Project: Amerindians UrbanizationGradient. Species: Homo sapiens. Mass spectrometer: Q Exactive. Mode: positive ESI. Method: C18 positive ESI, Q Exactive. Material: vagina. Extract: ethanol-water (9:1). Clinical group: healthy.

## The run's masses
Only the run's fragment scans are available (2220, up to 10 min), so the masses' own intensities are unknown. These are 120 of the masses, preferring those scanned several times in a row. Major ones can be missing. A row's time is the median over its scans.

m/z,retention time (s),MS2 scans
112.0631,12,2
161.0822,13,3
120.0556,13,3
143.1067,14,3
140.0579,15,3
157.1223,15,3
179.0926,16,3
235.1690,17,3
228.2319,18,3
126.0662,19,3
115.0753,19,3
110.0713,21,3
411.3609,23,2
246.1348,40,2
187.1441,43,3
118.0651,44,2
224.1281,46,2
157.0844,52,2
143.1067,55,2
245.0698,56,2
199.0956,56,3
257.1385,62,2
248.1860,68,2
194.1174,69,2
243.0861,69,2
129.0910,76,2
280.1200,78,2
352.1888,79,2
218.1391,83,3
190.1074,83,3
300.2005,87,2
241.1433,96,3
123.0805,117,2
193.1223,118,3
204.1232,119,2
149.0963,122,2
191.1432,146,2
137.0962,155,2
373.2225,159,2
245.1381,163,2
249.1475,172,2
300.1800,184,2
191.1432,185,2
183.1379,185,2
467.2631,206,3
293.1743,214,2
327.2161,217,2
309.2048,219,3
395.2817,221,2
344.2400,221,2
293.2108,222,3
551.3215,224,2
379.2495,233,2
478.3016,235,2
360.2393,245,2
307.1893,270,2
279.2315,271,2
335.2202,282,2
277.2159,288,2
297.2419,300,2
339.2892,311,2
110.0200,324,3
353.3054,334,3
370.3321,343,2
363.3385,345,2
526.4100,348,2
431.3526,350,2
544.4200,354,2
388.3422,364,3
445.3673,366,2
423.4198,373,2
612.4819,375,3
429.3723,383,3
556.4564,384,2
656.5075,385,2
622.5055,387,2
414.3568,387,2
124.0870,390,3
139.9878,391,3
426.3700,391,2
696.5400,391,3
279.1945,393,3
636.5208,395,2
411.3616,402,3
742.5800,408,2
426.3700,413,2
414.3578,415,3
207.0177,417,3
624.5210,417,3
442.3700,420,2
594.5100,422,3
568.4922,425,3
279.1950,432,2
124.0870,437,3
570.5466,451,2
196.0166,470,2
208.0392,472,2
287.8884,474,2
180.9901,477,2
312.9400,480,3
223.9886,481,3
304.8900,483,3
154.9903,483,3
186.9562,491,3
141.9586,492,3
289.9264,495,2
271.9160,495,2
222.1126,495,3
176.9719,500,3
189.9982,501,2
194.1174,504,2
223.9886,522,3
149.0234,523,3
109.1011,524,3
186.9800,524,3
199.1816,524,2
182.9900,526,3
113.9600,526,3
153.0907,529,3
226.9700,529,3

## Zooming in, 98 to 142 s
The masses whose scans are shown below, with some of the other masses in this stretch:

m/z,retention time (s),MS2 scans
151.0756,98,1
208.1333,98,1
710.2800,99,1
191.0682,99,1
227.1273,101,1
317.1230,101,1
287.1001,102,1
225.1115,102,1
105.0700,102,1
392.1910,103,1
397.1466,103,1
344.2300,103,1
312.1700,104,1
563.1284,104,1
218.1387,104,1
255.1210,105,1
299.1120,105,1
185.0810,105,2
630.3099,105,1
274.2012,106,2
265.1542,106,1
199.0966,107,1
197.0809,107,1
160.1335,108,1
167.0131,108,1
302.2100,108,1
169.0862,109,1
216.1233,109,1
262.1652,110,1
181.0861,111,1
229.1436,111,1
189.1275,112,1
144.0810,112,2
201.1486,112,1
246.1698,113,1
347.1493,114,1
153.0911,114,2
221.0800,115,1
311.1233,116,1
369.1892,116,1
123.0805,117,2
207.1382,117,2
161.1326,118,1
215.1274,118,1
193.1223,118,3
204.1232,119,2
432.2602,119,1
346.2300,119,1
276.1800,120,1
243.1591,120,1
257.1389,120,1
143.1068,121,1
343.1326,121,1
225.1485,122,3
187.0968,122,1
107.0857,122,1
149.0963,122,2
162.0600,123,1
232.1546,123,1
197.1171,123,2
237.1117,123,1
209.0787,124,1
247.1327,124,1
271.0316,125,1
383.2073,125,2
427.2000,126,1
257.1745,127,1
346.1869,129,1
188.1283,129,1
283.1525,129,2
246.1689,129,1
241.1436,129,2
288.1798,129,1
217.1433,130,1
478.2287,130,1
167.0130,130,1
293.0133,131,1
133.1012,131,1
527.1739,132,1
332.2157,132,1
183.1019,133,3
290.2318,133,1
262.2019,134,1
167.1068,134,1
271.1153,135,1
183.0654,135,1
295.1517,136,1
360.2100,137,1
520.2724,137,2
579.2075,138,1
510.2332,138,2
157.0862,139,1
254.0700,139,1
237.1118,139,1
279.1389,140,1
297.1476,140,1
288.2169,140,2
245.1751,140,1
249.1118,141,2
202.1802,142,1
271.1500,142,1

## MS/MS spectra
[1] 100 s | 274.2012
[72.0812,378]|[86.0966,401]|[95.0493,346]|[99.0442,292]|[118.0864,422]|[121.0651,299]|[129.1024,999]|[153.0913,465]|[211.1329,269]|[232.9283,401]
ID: Tentative composition C14H28NO4+. A better scan would help confirm this. Estimated probability 0.77.
Fragment ions:
72.0812 = C4H10N+
86.0966 = C5H12N+ (loss of C9H16O4)
95.0493 = C6H7O+
99.0442 = C5H7O2+ (loss of C9H21NO2)
118.0864 = C5H12NO2+ (loss of C9H16O2)
121.0651 = C8H9O+
211.1329 = C12H19O3+

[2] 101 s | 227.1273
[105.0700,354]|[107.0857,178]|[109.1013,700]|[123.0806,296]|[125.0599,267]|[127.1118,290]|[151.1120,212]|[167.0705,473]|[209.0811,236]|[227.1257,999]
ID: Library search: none. No formula scored well. By mass alone: 151.1120 C10H15O+, 127.1118 C8H15O+, 125.0599 C7H9O2+, 109.1013 C8H13+, 107.0857 C8H11+, 105.0700 C8H9+.

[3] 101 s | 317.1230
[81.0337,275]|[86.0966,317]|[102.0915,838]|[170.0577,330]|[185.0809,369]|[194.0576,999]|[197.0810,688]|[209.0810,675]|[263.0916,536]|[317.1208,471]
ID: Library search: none. No formula scored well. Precursor loses 3 H2O to 263.0916, C5H8O4 to 185.0809. By mass alone: 102.0915 C5H12NO+, 86.0966 C5H12N+, 81.0337 C5H5O+. Often a marker: 86.0966 (leucine or isoleucine immonium); isomers are possible.

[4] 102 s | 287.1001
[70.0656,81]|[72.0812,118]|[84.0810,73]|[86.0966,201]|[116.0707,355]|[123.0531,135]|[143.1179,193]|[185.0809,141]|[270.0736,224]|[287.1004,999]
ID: Tentatively Phenylacetylglutamine, NC(=O)CCC(NC(=O)Cc1ccccc1)C(=O)O (C13H16N2O4, [M+Na]+). Estimated probability 0.53. Class: Carboxylic acids and derivatives.
Structure candidates for C13H16N2O4 [M+Na]+, most likely first:
Phenylacetylglutamine, NC(=O)CCC(NC(=O)Cc1ccccc1)C(=O)O: 53%
none of these: 47%
Fragment ions:
70.0656 = C4H8N+
72.0812 = C4H10N+
84.0810 = C5H10N+
86.0966 = C5H12N+
116.0707 = C5H10NO2+ (loss of C8H6NNaO2)
123.0531 = C4H8N2NaO+ (loss of C9H8O3)
185.0809 = C9H13O4+ (loss of C4H3N2Na)
270.0736 = C13H13NNaO4+ (loss of NH3)
287.1004 = C13H16N2NaO4+ (precursor)

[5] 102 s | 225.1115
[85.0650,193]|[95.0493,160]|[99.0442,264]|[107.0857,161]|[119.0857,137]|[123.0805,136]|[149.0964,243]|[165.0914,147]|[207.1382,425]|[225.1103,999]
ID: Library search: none. No formula scored well. Precursor loses C2H4O2 to 165.0914. By mass alone: 149.0964 C10H13O+, 119.0857 C9H11+, 107.0857 C8H11+, 99.0442 C5H7O2+, 95.0493 C6H7O+, 85.0650 C5H9O+.

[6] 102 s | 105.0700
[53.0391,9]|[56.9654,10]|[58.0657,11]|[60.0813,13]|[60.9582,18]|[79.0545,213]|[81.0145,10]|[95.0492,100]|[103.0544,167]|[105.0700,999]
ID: Composition C8H9+; not identified further. Possibly formed in the source.

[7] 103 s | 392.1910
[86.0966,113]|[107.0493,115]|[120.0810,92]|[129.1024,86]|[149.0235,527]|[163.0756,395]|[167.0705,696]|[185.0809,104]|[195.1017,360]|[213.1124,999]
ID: [M+NH4]+ of C17H26O9; a weak lead is Dihydrosyringin, COc1cc(CCCO)cc(OC)c1OC1OC(CO)C(O)C(O)C1O or something close to it. Estimated probability 0.60. Class: Organooxygen compounds.
Fragment ions:
107.0493 = C7H7O+
149.0235 = C8H5O3+
163.0756 = C10H11O2+
167.0705 = C9H11O3+
185.0809 = C9H13O4+
195.1017 = C11H15O3+ (loss of C6H15NO6)
213.1124 = C11H17O4+ (loss of C6H13NO5)

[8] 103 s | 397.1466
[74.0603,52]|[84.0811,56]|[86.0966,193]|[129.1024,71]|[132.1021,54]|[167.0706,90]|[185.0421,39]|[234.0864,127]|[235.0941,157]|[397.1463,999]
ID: Appears at about the same time as scan 7, and together they fit one molecule, C17H26O9, as [M+NH4]+ there and [M+Na]+ here. Without that clue: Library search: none. Ranked ion formulas (unconfirmed): C15H21N6O7+ 0.31. Precursor loses C6H10O5 to 235.0941. By mass alone: 132.1021 C6H14NO2+, 129.1024 C6H13N2O+, 86.0966 C5H12N+, 84.0811 C5H10N+, 74.0603 C3H8NO+. Often a marker: 86.0966 (leucine or isoleucine immonium), 84.0811 (lysine or pipecolate immonium); isomers are possible.

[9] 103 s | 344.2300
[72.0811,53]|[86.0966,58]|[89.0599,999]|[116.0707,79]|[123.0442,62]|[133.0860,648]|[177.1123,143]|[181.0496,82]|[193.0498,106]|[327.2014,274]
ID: C14H30O8, seen as [M+NH4]+; assigned to heptaethylene glycol, OCCOCCOCCOCCOCCOCCOCCO. Estimated probability 0.93. Class: Organooxygen compounds.
Structure candidates for C14H30O8 [M+NH4]+, most likely first:
heptaethylene glycol, OCCOCCOCCOCCOCCOCCOCCO: 93%
none of these: 7%
Fragment ions:
89.0599 = C4H9O2+
123.0442 = C7H7O2+
177.1123 = C8H17O4+
327.2014 = C14H31O8+ (loss of NH3)

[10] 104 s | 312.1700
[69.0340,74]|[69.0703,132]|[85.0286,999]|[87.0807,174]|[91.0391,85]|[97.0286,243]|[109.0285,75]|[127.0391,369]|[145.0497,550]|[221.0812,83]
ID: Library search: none. No formula scored well. By mass alone: 109.0285 C6H5O2+, 97.0286 C5H5O2+, 91.0391 C3H7O3+, 87.0807 C5H11O+, 85.0286 C4H5O2+, 69.0703 C5H9+, 69.0340 C4H5O+.

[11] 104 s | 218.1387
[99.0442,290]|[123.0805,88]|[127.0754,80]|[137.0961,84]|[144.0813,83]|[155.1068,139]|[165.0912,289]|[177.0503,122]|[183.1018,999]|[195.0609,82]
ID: C10H20NO4+; most likely C10H16O4 as [M+NH4]+. No structure assigned. Estimated probability 0.96.
Structure candidates for C10H16O4 [M+NH4]+, most likely first:
6,9-dioxo-decanoic acid, CC(=O)CCC(=O)CCCCC(=O)O: 17%
none of these: 83%
Fragment ions:
99.0442 = C5H7O2+ (loss of C5H13NO2)
127.0754 = C7H11O2+ (loss of C3H9NO2)
137.0961 = C9H13O+
155.1068 = C9H15O2+ (loss of CH5NO2)
165.0912 = C10H13O2+ (loss of 2 H2O + NH3)
183.1018 = C10H15O3+ (loss of H2O + NH3)

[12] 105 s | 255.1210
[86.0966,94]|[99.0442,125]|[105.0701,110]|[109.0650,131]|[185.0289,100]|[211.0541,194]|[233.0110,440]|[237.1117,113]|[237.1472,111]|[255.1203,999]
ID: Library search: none. No formula scored well. Precursor loses H2O to 237.1117. By mass alone: 109.0650 C7H9O+, 105.0701 C8H9+, 99.0442 C5H7O2+, 86.0966 C5H12N+. Often a marker: 86.0966 (leucine or isoleucine immonium); isomers are possible.

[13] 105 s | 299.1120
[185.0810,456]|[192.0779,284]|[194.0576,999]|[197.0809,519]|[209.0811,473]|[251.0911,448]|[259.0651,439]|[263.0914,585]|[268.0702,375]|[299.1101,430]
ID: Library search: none. No formula scored well. Precursor loses CH5N to 268.0702, 2 H2O to 263.0914.

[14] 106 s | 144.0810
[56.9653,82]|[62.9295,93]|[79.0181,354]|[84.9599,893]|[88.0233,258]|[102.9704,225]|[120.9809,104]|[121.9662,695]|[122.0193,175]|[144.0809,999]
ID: Tentative composition C10H10N+. A better scan would help confirm this. Some main peaks are unassigned, so the spectrum may be mixed.

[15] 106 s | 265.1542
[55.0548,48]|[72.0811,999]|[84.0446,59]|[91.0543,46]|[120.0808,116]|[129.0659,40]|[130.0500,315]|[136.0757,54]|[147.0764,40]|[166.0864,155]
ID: [M+H]+ of C14H20N2O3; probably Valylphenylalanine, CC(C)C(N)C(=O)NC(Cc1ccccc1)C(=O)O or a near isomer. Estimated probability 0.72. Class: Carboxylic acids and derivatives.
Fragment ions:
55.0548 = C4H7+
72.0811 = C4H10N+ (loss of C10H11NO3)
84.0446 = C4H6NO+ (loss of C10H15NO2)
91.0543 = C7H7+ (loss of C7H14N2O3)
120.0808 = C8H10N+ (loss of C6H11NO3)
129.0659 = C5H9N2O2+ (loss of C9H12O)
130.0500 = C5H8NO3+ (loss of C9H13N)
136.0757 = C8H10NO+ (loss of C6H11NO2)
147.0764 = C5H11N2O3+ (loss of C9H10)
166.0864 = C9H12NO2+ (loss of C5H9NO)

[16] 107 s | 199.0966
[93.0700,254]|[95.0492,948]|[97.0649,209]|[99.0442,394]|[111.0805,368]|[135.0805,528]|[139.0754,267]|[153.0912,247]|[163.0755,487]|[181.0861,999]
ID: Composition C10H15O4+; not identified further. Estimated probability 1.00.
Fragment ions:
93.0700 = C7H9+ (loss of C3H6O4)
95.0492 = C6H7O+ (loss of C4H8O3)
97.0649 = C6H9O+ (loss of C4H6O3)
99.0442 = C5H7O2+ (loss of C5H8O2)
111.0805 = C7H11O+ (loss of C3H4O3)
135.0805 = C9H11O+ (loss of CH2O2 + H2O)
139.0754 = C8H11O2+ (loss of C2H4O2)
153.0912 = C9H13O2+ (loss of CH2O2)
163.0755 = C10H11O2+ (loss of 2 H2O)
181.0861 = C10H13O3+ (loss of H2O)

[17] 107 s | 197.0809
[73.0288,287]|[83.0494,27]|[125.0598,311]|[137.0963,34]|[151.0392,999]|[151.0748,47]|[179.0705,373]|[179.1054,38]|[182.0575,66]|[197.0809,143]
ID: Composition C10H13O4+; not identified further. Estimated probability 1.00. Class: Organooxygen compounds.
Fragment ions:
73.0288 = C3H5O2+ (loss of C7H8O2)
125.0598 = C7H9O2+ (loss of C3H4O2)
151.0392 = C8H7O3+ (loss of C2H6O)
151.0748 = C9H11O2+ (loss of CH2O2)
179.0705 = C10H11O3+ (loss of H2O)
197.0809 = C10H13O4+ (precursor)

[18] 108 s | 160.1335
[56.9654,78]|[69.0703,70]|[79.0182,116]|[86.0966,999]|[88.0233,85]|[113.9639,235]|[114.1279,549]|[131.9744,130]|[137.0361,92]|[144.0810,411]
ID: Composition C8H18NO2+; not identified further. A better scan would help confirm this. Estimated probability 0.98.
Fragment ions:
69.0703 = C5H9+ (loss of C3H9NO2)
86.0966 = C5H12N+ (loss of C3H6O2)
114.1279 = C7H16N+ (loss of CH2O2)

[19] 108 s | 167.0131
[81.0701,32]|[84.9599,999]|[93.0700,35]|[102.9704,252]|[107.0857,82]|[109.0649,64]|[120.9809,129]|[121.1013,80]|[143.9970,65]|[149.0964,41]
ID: Likely inorganic or metal-containing ion. Estimated probability 0.80.

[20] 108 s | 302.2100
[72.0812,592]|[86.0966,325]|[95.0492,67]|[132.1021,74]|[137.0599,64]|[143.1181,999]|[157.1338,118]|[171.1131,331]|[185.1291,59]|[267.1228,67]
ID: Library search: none. No formula scored well. By mass alone: 132.1021 C6H14NO2+, 95.0492 C6H7O+, 86.0966 C5H12N+, 72.0812 C4H10N+. Often a marker: 86.0966 (leucine or isoleucine immonium); isomers are possible.

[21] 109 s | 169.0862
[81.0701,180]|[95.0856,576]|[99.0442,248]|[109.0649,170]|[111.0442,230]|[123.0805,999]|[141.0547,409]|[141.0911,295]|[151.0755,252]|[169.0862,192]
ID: Composition C9H13O3+; not identified further. Estimated probability 1.00.
Fragment ions:
81.0701 = C6H9+ (loss of C3H4O3)
95.0856 = C7H11+ (loss of C2H2O3)
99.0442 = C5H7O2+ (loss of C4H6O)
109.0649 = C7H9O+ (loss of C2H4O2)
111.0442 = C6H7O2+ (loss of C3H6O)
141.0547 = C7H9O3+ (loss of C2H4)
141.0911 = C8H13O2+ (loss of CO)
151.0755 = C9H11O2+ (loss of H2O)
169.0862 = C9H13O3+ (precursor)

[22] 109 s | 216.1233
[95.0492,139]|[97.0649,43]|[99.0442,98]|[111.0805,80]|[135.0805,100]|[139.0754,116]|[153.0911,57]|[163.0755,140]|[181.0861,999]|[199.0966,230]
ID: Composition C10H18NO4+; not identified further. Estimated probability 1.00.
Fragment ions:
95.0492 = C6H7O+ (loss of C4H11NO3)
97.0649 = C6H9O+ (loss of C4H9NO3)
99.0442 = C5H7O2+ (loss of C5H11NO2)
111.0805 = C7H11O+ (loss of C3H7NO3)
135.0805 = C9H11O+
139.0754 = C8H11O2+ (loss of C2H7NO2)
153.0911 = C9H13O2+ (loss of CH5NO2)
163.0755 = C10H11O2+ (loss of 2 H2O + NH3)
181.0861 = C10H13O3+ (loss of H2O + NH3)
199.0966 = C10H15O4+ (loss of NH3)

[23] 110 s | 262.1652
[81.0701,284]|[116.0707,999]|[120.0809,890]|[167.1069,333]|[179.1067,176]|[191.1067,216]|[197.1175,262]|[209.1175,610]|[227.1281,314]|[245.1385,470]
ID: Composition C12H24NO5+; not identified further. Estimated probability 1.00.
Fragment ions:
81.0701 = C6H9+ (loss of C6H15NO5)
167.1069 = C10H15O2+
179.1067 = C11H15O2+
191.1067 = C12H15O2+
197.1175 = C11H17O3+
209.1175 = C12H17O3+ (loss of 2 H2O + NH3)
227.1281 = C12H19O4+ (loss of H2O + NH3)
245.1385 = C12H21O5+ (loss of NH3)

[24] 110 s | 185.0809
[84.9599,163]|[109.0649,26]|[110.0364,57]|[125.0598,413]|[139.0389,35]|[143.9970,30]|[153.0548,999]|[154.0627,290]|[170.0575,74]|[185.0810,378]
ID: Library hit: 3,4,5-Trimethoxyphenol; C9H12O4; [M+H]+; COc1cc(O)cc(OC)c1OC.
Fragment ions:
125.0598 = C7H9O2+ (loss of C2H4O2)
139.0389 = C7H7O3+ (loss of C2H6O)
153.0548 = C8H9O3+ (loss of CH4O)
154.0627 = C8H10O3+•
185.0810 = C9H13O4+ (precursor)

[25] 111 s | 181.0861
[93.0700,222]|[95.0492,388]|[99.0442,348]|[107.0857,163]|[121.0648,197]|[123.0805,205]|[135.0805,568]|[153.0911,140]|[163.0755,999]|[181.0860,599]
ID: Composition C10H13O3+; not identified further. Estimated probability 1.00.
Fragment ions:
93.0700 = C7H9+ (loss of C3H4O3)
95.0492 = C6H7O+ (loss of C4H6O2)
99.0442 = C5H7O2+ (loss of C5H6O)
107.0857 = C8H11+ (loss of C2H2O3)
121.0648 = C8H9O+ (loss of C2H4O2)
135.0805 = C9H11O+ (loss of CH2O2)
153.0911 = C9H13O2+ (loss of CO)
163.0755 = C10H11O2+ (loss of H2O)
181.0860 = C10H13O3+ (precursor)

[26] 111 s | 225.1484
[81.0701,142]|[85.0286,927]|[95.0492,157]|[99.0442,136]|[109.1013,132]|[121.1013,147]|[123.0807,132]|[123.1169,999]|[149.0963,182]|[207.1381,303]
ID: Composition C13H21O3+; not identified further. Estimated probability 1.00.
Fragment ions:
81.0701 = C6H9+ (loss of C7H12O3)
85.0286 = C4H5O2+ (loss of C9H16O)
95.0492 = C6H7O+ (loss of C7H14O2)
99.0442 = C5H7O2+ (loss of C8H14O)
109.1013 = C8H13+ (loss of C5H8O3)
123.1169 = C9H15+ (loss of C4H6O3)
149.0963 = C10H13O+ (loss of C3H8O2)
207.1381 = C13H19O2+ (loss of H2O)

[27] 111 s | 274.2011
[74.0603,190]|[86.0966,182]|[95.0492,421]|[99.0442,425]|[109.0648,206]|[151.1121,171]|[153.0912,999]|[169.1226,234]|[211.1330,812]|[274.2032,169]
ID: Tentative composition C14H28NO4+. Estimated probability 0.69.
Fragment ions:
95.0492 = C6H7O+
99.0442 = C5H7O2+ (loss of C9H21NO2)
109.0648 = C7H9O+
169.1226 = C10H17O2+ (loss of C4H11NO2)
211.1330 = C12H19O3+
274.2032 = C14H28NO4+ (precursor)

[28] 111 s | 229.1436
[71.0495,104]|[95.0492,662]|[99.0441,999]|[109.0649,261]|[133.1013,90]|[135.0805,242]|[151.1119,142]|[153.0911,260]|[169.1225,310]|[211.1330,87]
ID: C12H21O4+; most likely C12H20O4 as [M+H]+. No structure assigned. Estimated probability 0.97.
Fragment ions:
71.0495 = C4H7O+ (loss of C8H14O3)
95.0492 = C6H7O+ (loss of C6H14O3)
99.0441 = C5H7O2+ (loss of C7H14O2)
109.0649 = C7H9O+ (loss of C5H12O3)
135.0805 = C9H11O+
151.1119 = C10H15O+ (loss of C2H6O3)
153.0911 = C9H13O2+ (loss of C3H8O2)
169.1225 = C10H17O2+ (loss of C2H4O2)
211.1330 = C12H19O3+ (loss of H2O)

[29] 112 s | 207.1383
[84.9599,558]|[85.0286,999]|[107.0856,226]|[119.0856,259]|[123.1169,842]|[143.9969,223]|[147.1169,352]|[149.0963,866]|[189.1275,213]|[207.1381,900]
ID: C13H19O2+; most likely C13H18O2 as [M+H]+. No structure assigned. Estimated probability 0.87.
Fragment ions:
85.0286 = C4H5O2+ (loss of C9H14)
107.0856 = C8H11+ (loss of C5H8O2)
119.0856 = C9H11+ (loss of C4H8O2)
123.1169 = C9H15+ (loss of C4H4O2)
147.1169 = C11H15+ (loss of C2H4O2)
149.0963 = C10H13O+ (loss of C3H6O)
189.1275 = C13H17O+ (loss of H2O)
207.1381 = C13H19O2+ (precursor)

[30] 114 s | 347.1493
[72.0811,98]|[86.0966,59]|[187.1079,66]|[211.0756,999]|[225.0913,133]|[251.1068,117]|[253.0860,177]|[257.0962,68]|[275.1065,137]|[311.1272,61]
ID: [M+H]+ of C19H22O6; a weak lead is Oc1ccc2cc1-c1cc(ccc1O)CC(O)C(O)CC(O)C(O)C2 or something close to it. Estimated probability 0.50.
Structure candidates for C19H22O6 [M+H]+, most likely first:
Oc1ccc2cc1-c1cc(ccc1O)CC(O)C(O)CC(O)C(O)C2: 35%
Oc1ccc2cc1-c1cc(ccc1O)CC(O)C(O)C(O)CC(O)C2: 11%
none of these: 54%
Fragment ions:
211.0756 = C14H11O2+ (loss of C5H12O4)
225.0913 = C15H13O2+ (loss of C4H10O4)
251.1068 = C17H15O2+
253.0860 = C16H13O3+
257.0962 = C19H13O+
275.1065 = C19H15O2+
311.1272 = C19H19O4+ (loss of 2 H2O)

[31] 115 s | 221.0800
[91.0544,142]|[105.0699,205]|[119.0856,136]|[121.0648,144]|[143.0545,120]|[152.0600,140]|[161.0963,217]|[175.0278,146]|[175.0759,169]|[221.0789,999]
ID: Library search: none. No formula scored well. Precursor loses CH2O2 to 175.0759. By mass alone: 119.0856 C9H11+, 105.0699 C8H9+, 91.0544 C7H7+. Often a marker: 91.0544 (benzyl or tropylium); isomers are possible.

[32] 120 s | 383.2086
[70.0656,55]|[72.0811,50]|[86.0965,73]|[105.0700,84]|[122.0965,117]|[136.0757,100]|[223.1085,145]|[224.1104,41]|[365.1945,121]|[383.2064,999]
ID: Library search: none. No formula scored well. By mass alone: 122.0965 C8H12N+, 105.0700 C8H9+, 86.0965 C5H12N+, 72.0811 C4H10N+, 70.0656 C4H8N+. Often a marker: 86.0965 (leucine or isoleucine immonium), 70.0656 (proline immonium); isomers are possible.

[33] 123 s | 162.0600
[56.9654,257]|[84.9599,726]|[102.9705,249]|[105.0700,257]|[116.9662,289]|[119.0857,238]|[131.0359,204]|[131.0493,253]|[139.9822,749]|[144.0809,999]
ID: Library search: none. No formula scored well.

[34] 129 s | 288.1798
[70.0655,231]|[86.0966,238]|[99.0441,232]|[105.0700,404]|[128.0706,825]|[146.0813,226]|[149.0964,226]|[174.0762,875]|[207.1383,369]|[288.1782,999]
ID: Tentative composition C14H26NO5+. Estimated probability 0.66.
Fragment ions:
70.0655 = C4H8N+
86.0966 = C5H12N+
99.0441 = C5H7O2+ (loss of C9H19NO3)
105.0700 = C8H9+
128.0706 = C6H10NO2+ (loss of C8H16O3)
146.0813 = C6H12NO3+ (loss of C8H14O2)
149.0964 = C10H13O+
174.0762 = C7H12NO4+ (loss of C7H14O)
207.1383 = C13H19O2+
288.1782 = C14H26NO5+ (precursor)

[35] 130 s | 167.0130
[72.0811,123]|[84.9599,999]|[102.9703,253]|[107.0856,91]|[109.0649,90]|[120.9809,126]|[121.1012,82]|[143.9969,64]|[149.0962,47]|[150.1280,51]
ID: Likely inorganic or metal-containing ion. Estimated probability 0.80.

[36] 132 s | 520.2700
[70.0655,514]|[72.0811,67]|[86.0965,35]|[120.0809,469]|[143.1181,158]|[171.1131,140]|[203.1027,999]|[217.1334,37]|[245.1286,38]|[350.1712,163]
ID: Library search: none. No formula scored well. By mass alone: 171.1131 C8H15N2O2+, 143.1181 C7H15N2O+, 120.0809 C8H10N+, 72.0811 C4H10N+, 70.0655 C4H8N+. Often a marker: 120.0809 (phenylalanine immonium), 70.0655 (proline immonium); isomers are possible.

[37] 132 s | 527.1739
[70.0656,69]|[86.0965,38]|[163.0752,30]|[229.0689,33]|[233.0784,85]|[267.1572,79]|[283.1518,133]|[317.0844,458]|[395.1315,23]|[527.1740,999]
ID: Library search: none. No formula scored well. By mass alone: 86.0965 C5H12N+, 70.0656 C4H8N+. Often a marker: 70.0656 (proline immonium); isomers are possible.

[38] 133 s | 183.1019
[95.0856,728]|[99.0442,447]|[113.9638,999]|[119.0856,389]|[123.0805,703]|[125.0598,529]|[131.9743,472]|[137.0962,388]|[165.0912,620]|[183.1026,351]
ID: Composition C10H15O3+; not identified further. Estimated probability 0.99.
Fragment ions:
95.0856 = C7H11+ (loss of C3H4O3)
99.0442 = C5H7O2+ (loss of C5H8O)
119.0856 = C9H11+ (loss of CH2O2 + H2O)
125.0598 = C7H9O2+ (loss of C3H6O)
137.0962 = C9H13O+ (loss of CH2O2)
165.0912 = C10H13O2+ (loss of H2O)
183.1026 = C10H15O3+ (precursor)

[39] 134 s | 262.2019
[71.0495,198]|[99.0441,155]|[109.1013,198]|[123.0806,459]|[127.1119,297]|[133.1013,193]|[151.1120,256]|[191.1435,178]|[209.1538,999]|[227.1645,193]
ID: C13H28NO4+; most likely C13H24O4 as [M+NH4]+. No structure assigned. Estimated probability 0.89.
Fragment ions:
71.0495 = C4H7O+ (loss of C9H21NO3)
99.0441 = C5H7O2+
109.1013 = C8H13+
127.1119 = C8H15O+ (loss of C5H13NO3)
151.1120 = C10H15O+
191.1435 = C13H19O+
209.1538 = C13H21O2+ (loss of 2 H2O + NH3)
227.1645 = C13H23O3+ (loss of H2O + NH3)

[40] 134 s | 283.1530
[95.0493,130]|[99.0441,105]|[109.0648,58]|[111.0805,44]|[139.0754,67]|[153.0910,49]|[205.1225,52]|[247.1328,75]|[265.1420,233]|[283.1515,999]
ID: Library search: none. No formula scored well. Precursor loses H2O to 265.1420, 2 H2O to 247.1328. By mass alone: 111.0805 C7H11O+, 109.0648 C7H9O+, 99.0441 C5H7O2+, 95.0493 C6H7O+.

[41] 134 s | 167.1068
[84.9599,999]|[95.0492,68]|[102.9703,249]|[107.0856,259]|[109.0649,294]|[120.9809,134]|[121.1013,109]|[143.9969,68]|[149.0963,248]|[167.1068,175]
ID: C10H15O2+; most likely C10H14O2 as [M+H]+. No structure assigned.

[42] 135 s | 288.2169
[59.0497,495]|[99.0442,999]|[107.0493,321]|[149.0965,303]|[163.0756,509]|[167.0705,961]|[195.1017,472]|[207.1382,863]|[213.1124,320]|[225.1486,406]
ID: Tentative composition C15H30NO4+. A better scan would help confirm this. Estimated probability 0.79.
Fragment ions:
59.0497 = C3H7O+
99.0442 = C5H7O2+ (loss of C10H23NO2)
107.0493 = C7H7O+
149.0965 = C10H13O+
207.1382 = C13H19O2+
225.1486 = C13H21O3+

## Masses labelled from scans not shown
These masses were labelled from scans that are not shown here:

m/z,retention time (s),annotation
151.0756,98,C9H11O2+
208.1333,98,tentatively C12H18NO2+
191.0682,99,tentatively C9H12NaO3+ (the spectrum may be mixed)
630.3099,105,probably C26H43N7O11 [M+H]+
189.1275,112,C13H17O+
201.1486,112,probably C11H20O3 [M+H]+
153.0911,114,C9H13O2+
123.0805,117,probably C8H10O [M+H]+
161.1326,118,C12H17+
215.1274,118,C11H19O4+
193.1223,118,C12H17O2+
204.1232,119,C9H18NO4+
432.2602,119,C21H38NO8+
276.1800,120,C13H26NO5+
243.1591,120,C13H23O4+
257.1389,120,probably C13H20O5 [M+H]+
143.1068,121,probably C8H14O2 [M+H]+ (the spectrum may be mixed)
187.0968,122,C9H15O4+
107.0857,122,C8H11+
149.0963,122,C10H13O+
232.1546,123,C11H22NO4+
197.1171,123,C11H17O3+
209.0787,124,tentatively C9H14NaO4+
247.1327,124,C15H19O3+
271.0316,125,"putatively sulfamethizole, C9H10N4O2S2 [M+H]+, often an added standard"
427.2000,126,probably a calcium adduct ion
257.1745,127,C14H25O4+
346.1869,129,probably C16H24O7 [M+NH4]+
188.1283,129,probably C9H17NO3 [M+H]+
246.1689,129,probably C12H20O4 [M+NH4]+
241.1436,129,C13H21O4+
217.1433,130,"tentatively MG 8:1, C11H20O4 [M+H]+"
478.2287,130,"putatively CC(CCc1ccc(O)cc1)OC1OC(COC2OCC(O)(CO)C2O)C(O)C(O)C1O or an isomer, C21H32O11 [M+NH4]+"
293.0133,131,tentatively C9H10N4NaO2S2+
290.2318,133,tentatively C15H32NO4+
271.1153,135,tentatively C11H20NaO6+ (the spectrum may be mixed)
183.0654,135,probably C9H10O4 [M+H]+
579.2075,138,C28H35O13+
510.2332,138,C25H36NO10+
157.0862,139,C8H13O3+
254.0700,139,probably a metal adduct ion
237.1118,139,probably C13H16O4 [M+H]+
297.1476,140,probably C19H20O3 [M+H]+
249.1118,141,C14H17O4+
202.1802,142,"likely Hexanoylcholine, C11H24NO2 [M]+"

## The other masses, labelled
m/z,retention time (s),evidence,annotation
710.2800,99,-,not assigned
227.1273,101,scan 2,not assigned
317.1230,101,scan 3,not assigned
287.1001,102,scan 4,"tentatively Phenylacetylglutamine, C13H16N2O4 [M+Na]+"
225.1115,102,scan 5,not assigned
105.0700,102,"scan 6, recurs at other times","probably C8H9+ (perhaps background, or a peak's tail)"
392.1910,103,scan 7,"tentatively Dihydrosyringin or an isomer, C17H26O9 [M+NH4]+"
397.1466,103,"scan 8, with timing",probably [M+Na]+ of the molecule that gives 392.1910 (tentatively Dihydrosyringin or an isomer)
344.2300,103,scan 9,"heptaethylene glycol, C14H30O8 [M+NH4]+, usually a lab contaminant"
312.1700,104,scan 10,not assigned
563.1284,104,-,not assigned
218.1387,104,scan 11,probably C10H16O4 [M+NH4]+
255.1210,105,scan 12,not assigned
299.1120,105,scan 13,not assigned
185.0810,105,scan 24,"putatively 3,4,5-Trimethoxyphenol, C9H12O4 [M+H]+"
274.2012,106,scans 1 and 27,tentatively C14H28NO4+
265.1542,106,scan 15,"likely Valylphenylalanine or an isomer, C14H20N2O3 [M+H]+"
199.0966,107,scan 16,C10H15O4+
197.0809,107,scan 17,C10H13O4+
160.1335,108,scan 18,probably C8H18NO2+
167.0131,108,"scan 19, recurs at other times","probably an inorganic or metal-containing ion (perhaps background, or a peak's tail)"
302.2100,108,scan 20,not assigned
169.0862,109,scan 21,C9H13O3+
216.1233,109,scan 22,C10H18NO4+
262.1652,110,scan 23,C12H24NO5+
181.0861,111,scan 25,C10H13O3+
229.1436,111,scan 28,probably C12H20O4 [M+H]+
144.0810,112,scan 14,tentatively C10H10N+ (the spectrum may be mixed)
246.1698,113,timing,probably [M+NH4]+ of the molecule that gives 229.1436 (C12H20O4)
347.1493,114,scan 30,"tentatively Oc1ccc2cc1-c1cc(ccc1O)CC(O)C(O)CC(O)C(O)C2 or an isomer, C19H22O6 [M+H]+"
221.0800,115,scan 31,not assigned
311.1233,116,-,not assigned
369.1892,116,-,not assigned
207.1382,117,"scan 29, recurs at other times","probably C13H18O2 [M+H]+ (perhaps background, or a peak's tail)"
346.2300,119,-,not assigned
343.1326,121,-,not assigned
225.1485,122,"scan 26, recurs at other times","C13H21O3+ (perhaps background, or a peak's tail)"
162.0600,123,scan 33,not assigned
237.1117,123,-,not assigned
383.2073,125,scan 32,not assigned
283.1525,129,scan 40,not assigned
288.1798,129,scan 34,tentatively C14H26NO5+
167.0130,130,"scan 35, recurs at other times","probably an inorganic or metal-containing ion (perhaps background, or a peak's tail)"
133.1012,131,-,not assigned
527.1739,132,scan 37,not assigned
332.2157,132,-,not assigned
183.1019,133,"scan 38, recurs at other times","C10H15O3+ (perhaps background, or a peak's tail)"
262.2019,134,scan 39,probably C13H24O4 [M+NH4]+
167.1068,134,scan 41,probably C10H14O2 [M+H]+
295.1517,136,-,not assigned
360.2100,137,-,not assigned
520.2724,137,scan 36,not assigned
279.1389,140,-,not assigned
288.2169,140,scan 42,tentatively C15H30NO4+
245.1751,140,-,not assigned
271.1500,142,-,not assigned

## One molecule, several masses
- At 103 s, 2 masses probably come from one molecule, tentatively Dihydrosyringin or an isomer (C17H26O9): 392.1910 [M+NH4]+ and 397.1466 [M+Na]+.
- At 111 s, 2 masses probably come from one molecule, C12H20O4: 229.1436 [M+H]+ and 246.1698 [M+NH4]+.